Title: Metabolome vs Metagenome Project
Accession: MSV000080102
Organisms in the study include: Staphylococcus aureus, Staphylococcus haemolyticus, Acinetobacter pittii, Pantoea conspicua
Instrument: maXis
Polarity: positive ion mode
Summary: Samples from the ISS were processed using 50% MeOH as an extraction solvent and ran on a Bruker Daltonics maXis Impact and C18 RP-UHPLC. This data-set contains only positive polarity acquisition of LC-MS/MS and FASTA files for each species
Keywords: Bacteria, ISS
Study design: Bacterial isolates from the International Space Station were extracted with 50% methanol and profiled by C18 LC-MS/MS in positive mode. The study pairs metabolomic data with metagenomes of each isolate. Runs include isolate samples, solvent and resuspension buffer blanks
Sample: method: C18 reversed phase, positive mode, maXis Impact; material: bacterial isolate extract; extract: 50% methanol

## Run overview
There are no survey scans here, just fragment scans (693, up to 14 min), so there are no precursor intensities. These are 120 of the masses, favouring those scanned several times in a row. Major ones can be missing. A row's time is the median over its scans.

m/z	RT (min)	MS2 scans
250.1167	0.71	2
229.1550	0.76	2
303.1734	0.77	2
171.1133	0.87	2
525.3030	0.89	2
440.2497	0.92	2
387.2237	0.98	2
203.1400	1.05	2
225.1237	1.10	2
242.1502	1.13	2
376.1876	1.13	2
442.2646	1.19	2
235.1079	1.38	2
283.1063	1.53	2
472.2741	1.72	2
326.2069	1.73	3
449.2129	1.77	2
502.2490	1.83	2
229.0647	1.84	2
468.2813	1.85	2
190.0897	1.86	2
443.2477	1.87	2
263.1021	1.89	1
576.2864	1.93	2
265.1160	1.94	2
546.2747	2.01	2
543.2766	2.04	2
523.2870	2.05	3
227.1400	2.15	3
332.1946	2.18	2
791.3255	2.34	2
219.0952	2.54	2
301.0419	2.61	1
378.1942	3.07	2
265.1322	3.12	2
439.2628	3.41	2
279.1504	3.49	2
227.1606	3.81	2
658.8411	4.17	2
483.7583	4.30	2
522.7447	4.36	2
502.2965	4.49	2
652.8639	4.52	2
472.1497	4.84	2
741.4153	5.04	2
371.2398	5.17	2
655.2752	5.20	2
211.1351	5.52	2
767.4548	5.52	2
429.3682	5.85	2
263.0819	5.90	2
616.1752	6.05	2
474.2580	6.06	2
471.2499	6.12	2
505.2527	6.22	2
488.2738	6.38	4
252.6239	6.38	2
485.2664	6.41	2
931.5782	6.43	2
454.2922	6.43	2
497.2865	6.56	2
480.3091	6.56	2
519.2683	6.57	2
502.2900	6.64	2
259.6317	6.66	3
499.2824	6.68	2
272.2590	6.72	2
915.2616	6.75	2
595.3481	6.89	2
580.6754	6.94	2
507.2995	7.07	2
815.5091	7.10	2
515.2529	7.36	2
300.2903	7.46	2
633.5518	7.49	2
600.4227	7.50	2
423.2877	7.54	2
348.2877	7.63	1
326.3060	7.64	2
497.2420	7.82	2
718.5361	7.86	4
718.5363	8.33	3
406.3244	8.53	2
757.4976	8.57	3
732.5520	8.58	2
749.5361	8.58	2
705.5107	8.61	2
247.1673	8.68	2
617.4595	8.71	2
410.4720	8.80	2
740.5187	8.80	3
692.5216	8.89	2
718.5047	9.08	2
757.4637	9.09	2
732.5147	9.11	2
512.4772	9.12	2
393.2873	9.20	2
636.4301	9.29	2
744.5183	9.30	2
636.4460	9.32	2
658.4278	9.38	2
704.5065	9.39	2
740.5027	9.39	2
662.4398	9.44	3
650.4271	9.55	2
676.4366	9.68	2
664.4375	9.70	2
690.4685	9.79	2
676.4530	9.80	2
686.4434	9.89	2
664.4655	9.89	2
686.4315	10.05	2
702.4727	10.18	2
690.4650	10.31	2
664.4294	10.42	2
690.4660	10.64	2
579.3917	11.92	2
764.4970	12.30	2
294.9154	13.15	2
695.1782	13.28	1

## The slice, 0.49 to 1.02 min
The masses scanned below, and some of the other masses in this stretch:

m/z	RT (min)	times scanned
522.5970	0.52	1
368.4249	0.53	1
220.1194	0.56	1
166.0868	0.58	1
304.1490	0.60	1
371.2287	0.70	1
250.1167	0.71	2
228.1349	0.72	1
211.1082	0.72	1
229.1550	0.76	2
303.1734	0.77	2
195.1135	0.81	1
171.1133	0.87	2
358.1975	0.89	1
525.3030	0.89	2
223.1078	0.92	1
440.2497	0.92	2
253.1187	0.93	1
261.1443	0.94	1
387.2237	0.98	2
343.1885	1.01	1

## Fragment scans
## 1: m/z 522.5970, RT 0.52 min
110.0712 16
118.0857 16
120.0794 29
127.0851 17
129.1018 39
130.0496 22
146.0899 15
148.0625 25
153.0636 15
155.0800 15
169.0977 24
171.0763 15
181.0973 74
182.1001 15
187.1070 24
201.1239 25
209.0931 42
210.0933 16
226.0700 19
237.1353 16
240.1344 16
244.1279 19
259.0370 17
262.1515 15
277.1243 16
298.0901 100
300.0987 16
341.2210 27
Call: Best ion formula, uncertain: C36H76N+. Some main peaks are unassigned, so the spectrum may be mixed.

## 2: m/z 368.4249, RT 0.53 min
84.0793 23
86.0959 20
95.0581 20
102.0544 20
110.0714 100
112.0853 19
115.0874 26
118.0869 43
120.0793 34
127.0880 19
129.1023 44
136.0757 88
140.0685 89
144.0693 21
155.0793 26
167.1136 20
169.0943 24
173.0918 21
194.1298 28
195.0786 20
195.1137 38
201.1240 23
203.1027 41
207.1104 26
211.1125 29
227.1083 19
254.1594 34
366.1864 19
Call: Best ion formula, uncertain: C25H54N+. Some main peaks are unassigned, so the spectrum may be mixed.

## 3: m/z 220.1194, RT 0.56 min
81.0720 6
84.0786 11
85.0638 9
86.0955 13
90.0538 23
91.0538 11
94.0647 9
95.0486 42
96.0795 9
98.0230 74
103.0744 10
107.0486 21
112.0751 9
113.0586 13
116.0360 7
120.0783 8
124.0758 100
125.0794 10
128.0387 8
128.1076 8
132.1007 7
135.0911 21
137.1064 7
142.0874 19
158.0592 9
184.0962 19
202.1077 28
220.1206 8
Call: [M+H]+ of C9H17NO5, probably pantothenic acid, CC(C)(CO)C(O)C(=O)NCCC(=O)O. (p = 0.89).
Structure candidates for C9H17NO5 [M+H]+, most likely first: pantothenic acid, CC(C)(CO)C(O)C(=O)NCCC(=O)O 89% | not listed 11%
Fragment ions: 85.0638 = C5H9O+ loss of C4H9NO4 | 86.0955 = C5H12N+ loss of C4H6O5 | 91.0538 = C7H7+ | 94.0647 = C6H8N+ | 95.0486 = C6H7O+ | 98.0230 = C4H4NO2+ | 103.0744 = C5H11O2+ (piece *C(O)C(C)(C)CO) | 107.0486 = C7H7O+ | 112.0751 = C6H10NO+ loss of C3H8O4 | 113.0586 = C6H9O2+ loss of C3H9NO3 | 124.0758 = C7H10NO+ | 128.1076 = C7H14NO+ loss of C2H4O4 | 184.0962 = C9H14NO3+ loss of 2 H2O | 202.1077 = C9H16NO4+ loss of H2O

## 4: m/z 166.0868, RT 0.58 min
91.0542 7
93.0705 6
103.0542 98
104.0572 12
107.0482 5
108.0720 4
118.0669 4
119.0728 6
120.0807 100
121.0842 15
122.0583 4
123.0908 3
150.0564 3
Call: [M+H]+ of C9H11NO2; best candidate, uncertain: Phenylalanine, NC(Cc1ccccc1)C(=O)O. (p = 0.65).
Structure candidates for C9H11NO2 [M+H]+, most likely first: Phenylalanine, NC(Cc1ccccc1)C(=O)O 65% | not listed 35%
Fragment ions: 91.0542 = C7H7+ loss of C2H5NO2 | 93.0705 = C7H9+ loss of C2H3NO2 | 103.0542 = C8H7+ loss of CH5NO2 | 107.0482 = C7H7O+ loss of C2H5NO | 120.0807 = C8H10N+ loss of CH2O2

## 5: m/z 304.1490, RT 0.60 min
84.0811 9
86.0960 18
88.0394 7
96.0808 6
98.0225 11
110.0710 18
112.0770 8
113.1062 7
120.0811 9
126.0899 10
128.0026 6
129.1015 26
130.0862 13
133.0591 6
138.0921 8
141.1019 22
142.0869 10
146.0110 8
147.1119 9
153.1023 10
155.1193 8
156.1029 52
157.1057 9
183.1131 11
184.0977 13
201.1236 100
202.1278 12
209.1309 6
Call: Fragments with one fitting formula: 153.1023 C8H13N2O+, 147.1119 C6H15N2O2+, 142.0869 C7H12NO2+, 138.0921 C8H12NO+, 120.0811 C8H10N+, 113.1062 C6H13N2+, 96.0808 C6H10N+, 88.0394 C3H6NO2+, 86.0960 C5H12N+, 84.0811 C5H10N+.

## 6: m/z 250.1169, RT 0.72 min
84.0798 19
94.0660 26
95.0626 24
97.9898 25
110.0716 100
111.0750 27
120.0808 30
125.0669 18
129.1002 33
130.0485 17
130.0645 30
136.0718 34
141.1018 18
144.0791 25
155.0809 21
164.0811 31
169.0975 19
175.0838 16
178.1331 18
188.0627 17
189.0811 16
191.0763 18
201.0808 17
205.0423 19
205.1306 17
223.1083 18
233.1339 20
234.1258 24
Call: Best ion formula, uncertain: C10H17N3NaO3+. This ion alone may not settle the call.

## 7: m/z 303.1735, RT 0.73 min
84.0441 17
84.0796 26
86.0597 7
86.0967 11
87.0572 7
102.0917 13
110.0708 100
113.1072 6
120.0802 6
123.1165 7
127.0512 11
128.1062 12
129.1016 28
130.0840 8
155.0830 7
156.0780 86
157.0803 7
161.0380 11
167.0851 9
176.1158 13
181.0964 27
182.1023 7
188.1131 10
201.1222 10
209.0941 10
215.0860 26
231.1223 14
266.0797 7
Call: Fragments with one fitting formula: 123.1165 C9H15+, 113.1072 C6H13N2+, 102.0917 C5H12NO+, 86.0967 C5H12N+, 86.0597 C4H8NO+, 84.0441 C4H6NO+.

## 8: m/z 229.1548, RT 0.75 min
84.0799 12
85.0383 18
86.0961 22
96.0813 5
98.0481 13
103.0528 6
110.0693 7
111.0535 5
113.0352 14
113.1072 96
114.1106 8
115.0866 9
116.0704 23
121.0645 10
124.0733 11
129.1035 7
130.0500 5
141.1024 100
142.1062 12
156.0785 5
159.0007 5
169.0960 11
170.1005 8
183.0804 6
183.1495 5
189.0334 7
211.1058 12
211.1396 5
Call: C11H21N2O3+; most likely C11H20N2O3 as [M+H]+. No structure assigned. (p = 0.94). Likely class: Carboxylic acids and derivatives.
Fragment ions: 84.0799 = C5H10N+ loss of C6H11NO3 | 86.0961 = C5H12N+ loss of C6H9NO3 | 96.0813 = C6H10N+ loss of C5H11NO3 | 113.0352 = C4H5N2O2+ loss of C7H16O | 113.1072 = C6H13N2+ loss of C5H8O3 | 115.0866 = C5H11N2O+ loss of C6H10O2 | 116.0704 = C5H10NO2+ loss of C6H11NO | 121.0645 = C8H9O+ | 130.0500 = C5H8NO3+ loss of C6H13N | 141.1024 = C7H13N2O+ loss of C4H8O2 | 169.0960 = C8H13N2O2+ loss of C3H8O | 183.1495 = C10H19N2O+ loss of CH2O2

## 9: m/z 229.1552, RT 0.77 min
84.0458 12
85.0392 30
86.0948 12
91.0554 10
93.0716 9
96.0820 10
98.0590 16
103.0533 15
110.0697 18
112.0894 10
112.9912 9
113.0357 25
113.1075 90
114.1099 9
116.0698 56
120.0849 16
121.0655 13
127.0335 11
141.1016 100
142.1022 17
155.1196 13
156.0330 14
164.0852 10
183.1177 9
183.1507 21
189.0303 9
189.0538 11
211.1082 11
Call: Best ion formula, uncertain: C11H21N2O3+. (p = 0.60).
Fragment ions: 85.0392 = C3H5N2O+ loss of C8H16O2 | 98.0590 = C5H8NO+ loss of C6H13NO2 | 103.0533 = C8H7+ | 113.1075 = C6H13N2+ loss of C5H8O3 | 116.0698 = C5H10NO2+ loss of C6H11NO | 121.0655 = C8H9O+ | 141.1016 = C7H13N2O+ loss of C4H8O2

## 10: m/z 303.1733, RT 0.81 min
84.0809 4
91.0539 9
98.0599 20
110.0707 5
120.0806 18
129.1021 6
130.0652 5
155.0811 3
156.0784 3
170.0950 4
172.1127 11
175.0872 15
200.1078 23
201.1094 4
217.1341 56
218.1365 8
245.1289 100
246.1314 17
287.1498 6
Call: Fragments with one fitting formula: 91.0539 C7H7+.

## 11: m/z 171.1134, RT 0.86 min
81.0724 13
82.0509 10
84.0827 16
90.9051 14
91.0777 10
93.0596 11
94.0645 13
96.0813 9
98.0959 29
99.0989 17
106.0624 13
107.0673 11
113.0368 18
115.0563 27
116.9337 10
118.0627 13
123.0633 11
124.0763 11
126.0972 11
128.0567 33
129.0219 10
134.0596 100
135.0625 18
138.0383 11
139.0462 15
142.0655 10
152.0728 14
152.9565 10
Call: Best ion formula, uncertain: C8H15N2O2+. Some main peaks are unassigned, so the spectrum may be mixed.

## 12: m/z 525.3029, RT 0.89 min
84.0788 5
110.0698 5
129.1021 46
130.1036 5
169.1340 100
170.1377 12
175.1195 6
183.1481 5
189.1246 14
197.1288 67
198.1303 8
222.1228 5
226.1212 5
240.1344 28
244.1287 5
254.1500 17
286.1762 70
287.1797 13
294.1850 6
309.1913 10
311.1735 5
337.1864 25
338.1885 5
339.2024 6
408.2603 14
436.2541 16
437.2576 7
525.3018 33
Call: C24H41N6O7+; most likely C24H40N6O7 as [M+H]+. No structure assigned. (p = 0.95).
Fragment ions: 129.1021 = C6H13N2O+ | 169.1340 = C9H17N2O+ | 175.1195 = C6H15N4O2+ | 183.1481 = C10H19N2O+ | 197.1288 = C10H17N2O2+ | 222.1228 = C11H16N3O2+ | 240.1344 = C11H18N3O3+ | 244.1287 = C10H18N3O4+ | 254.1500 = C12H20N3O3+ | 286.1762 = C13H24N3O4+ | 337.1864 = C16H25N4O4+ loss of C8H16N2O3 | 339.2024 = C16H27N4O4+ loss of C8H14N2O3 | 408.2603 = C20H34N5O4+ loss of C4H7NO3 | 436.2541 = C21H34N5O5+ loss of C3H7NO2 | 525.3018 = C24H41N6O7+ (precursor)

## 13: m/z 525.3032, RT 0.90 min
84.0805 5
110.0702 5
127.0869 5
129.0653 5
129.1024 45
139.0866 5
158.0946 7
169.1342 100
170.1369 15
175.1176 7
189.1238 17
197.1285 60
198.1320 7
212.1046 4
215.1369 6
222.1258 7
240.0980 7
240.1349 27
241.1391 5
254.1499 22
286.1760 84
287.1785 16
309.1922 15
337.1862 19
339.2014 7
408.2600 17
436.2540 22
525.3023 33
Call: C24H41N6O7+; most likely C24H40N6O7 as [M+H]+. No structure assigned. (p = 0.95). Likely class: Polypeptides.
Fragment ions: 84.0805 = C5H10N+ | 110.0702 = C5H8N3+ | 127.0869 = C6H11N2O+ | 129.0653 = C5H9N2O2+ | 129.1024 = C6H13N2O+ | 139.0866 = C7H11N2O+ | 169.1342 = C9H17N2O+ | 189.1238 = C8H17N2O3+ | 197.1285 = C10H17N2O2+ | 240.0980 = C10H14N3O4+ | 240.1349 = C11H18N3O3+ | 254.1499 = C12H20N3O3+ | 286.1760 = C13H24N3O4+ | 337.1862 = C16H25N4O4+ loss of C8H16N2O3 | 339.2014 = C16H27N4O4+ loss of C8H14N2O3 | 408.2600 = C20H34N5O4+ loss of C4H7NO3 | 436.2540 = C21H34N5O5+ loss of C3H7NO2 | 525.3023 = C24H41N6O7+ (precursor)

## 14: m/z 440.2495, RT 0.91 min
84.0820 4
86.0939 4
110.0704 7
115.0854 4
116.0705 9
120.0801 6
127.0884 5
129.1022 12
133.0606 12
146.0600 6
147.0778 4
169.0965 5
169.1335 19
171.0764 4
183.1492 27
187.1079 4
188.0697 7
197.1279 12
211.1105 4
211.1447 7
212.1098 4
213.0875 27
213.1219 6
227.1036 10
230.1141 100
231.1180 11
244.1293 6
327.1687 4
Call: Fragments with one fitting formula: 120.0801 C8H10N+, 116.0705 C5H10NO2+, 110.0704 C5H8N3+.

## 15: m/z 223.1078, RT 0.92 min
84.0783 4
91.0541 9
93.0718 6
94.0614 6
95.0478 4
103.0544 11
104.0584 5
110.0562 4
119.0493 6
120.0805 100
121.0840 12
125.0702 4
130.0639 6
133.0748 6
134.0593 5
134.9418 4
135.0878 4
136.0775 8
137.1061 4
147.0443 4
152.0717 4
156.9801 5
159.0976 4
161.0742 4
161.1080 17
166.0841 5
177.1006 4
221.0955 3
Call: C11H15N2O3+; most likely C11H14N2O3 as [M+H]+. No structure assigned. (p = 0.99).
Structure candidates for C11H14N2O3 [M+H]+, most likely first: Glycyl-phenylalanine, NCC(=O)NC(Cc1ccccc1)C(=O)O 35% | 2-(methylcarbamoylamino)-3-phenylpropanoic acid, CNC(=O)NC(Cc1ccccc1)C(=O)O 5% | not listed 60%
Fragment ions: 91.0541 = C7H7+ loss of C4H8N2O3 | 103.0544 = C8H7+ loss of C3H8N2O3 | 119.0493 = C8H7O+ loss of C3H8N2O2 | 120.0805 = C8H10N+ loss of C3H5NO3 | 125.0702 = C6H9N2O+ loss of C5H6O2 | 134.0593 = C8H8NO+ loss of C3H7NO2 | 161.1080 = C10H13N2+ loss of CH2O3

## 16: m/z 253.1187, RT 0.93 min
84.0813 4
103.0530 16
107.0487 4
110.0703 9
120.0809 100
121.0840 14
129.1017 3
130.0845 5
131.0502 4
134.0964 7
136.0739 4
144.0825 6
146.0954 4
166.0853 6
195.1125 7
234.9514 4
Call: C12H17N2O4+; most likely C12H16N2O4 as [M+H]+. No structure assigned. (p = 0.94).
Fragment ions: 84.0813 = C5H10N+ loss of C7H7NO4 | 120.0809 = C8H10N+ loss of C4H7NO4 | 134.0964 = C9H12N+ loss of C3H5NO4 | 146.0954 = C10H12N+ loss of C2H5NO4 | 166.0853 = C9H12NO2+ loss of C3H5NO2 | 195.1125 = C10H15N2O2+ loss of C2H2O2

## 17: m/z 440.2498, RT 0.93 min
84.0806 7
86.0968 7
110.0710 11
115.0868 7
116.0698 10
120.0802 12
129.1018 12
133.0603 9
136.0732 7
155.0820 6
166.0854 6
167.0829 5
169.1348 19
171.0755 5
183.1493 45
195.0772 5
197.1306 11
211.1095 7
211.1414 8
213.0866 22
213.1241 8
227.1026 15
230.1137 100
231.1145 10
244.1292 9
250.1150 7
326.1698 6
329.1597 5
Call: Fragments with one fitting formula: 171.0755 C7H11N2O3+, 120.0802 C8H10N+, 116.0698 C5H10NO2+, 115.0868 C5H11N2O+, 86.0968 C5H12N+, 84.0806 C5H10N+.

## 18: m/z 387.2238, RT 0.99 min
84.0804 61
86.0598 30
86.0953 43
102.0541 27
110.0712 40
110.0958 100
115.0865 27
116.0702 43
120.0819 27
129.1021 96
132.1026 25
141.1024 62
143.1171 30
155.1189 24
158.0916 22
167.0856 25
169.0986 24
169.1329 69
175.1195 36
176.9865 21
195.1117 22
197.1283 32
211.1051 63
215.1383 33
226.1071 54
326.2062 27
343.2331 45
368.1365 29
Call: Best ion formula, uncertain: C17H31N4O6+. (p = 0.59).
Fragment ions: 84.0804 = C5H10N+ | 86.0598 = C4H8NO+ | 86.0953 = C5H12N+ | 102.0541 = C4H8NO2+ | 110.0712 = C5H8N3+ | 110.0958 = C7H12N+ | 115.0865 = C5H11N2O+ | 116.0702 = C5H10NO2+ | 129.1021 = C6H13N2O+ | 132.1026 = C6H14NO2+ | 141.1024 = C7H13N2O+ | 143.1171 = C7H15N2O+ | 158.0916 = C6H12N3O2+ | 167.0856 = C13H11+ | 169.1329 = C9H17N2O+ | 175.1195 = C6H15N4O2+ | 195.1117 = C10H15N2O2+ loss of C7H16N2O4 | 197.1283 = C10H17N2O2+ loss of C7H14N2O4 | 215.1383 = C10H19N2O3+ loss of C7H12N2O3 | 226.1071 = C11H16NO4+ loss of C6H15N3O2 | 326.2062 = C16H28N3O4+ loss of CH3NO2 | 343.2331 = C16H31N4O4+ loss of CO2

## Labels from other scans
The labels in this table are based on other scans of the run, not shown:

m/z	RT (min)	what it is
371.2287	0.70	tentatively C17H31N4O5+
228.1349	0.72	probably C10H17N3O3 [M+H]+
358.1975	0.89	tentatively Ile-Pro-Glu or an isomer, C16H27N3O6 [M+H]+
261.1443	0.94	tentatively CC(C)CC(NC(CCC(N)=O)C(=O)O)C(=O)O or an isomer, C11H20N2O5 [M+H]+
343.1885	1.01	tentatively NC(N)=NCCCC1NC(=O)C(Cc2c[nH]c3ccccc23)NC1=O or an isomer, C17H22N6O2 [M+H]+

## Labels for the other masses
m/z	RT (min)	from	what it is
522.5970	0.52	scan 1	tentatively C36H76N+ (the spectrum may be mixed)
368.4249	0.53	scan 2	tentatively C25H54N+ (the spectrum may be mixed)
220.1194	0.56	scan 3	likely pantothenic acid, C9H17NO5 [M+H]+
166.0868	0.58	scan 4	tentatively Phenylalanine, C9H11NO2 [M+H]+
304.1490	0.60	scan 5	unknown
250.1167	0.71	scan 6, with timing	probably [M+Na]+ of the molecule that gives 228.1349 (C10H17N3O3)
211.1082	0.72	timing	probably [M+H-NH3]+ of the molecule that gives 228.1349 (C10H17N3O3)
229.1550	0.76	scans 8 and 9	probably C11H20N2O3 [M+H]+
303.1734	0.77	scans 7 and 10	unknown
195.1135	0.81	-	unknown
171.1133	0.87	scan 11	tentatively C8H15N2O2+ (the spectrum may be mixed)
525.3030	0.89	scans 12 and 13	probably C24H40N6O7 [M+H]+
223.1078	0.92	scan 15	probably C11H14N2O3 [M+H]+
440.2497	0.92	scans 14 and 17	unknown
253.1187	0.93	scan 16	probably C12H16N2O4 [M+H]+
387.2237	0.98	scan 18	tentatively C17H31N4O6+

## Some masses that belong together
- At 0.72 min, 3 masses probably come from one molecule, C10H17N3O3: 228.1349 [M+H]+, 250.1167 [M+Na]+ and 211.1082 [M+H-NH3]+.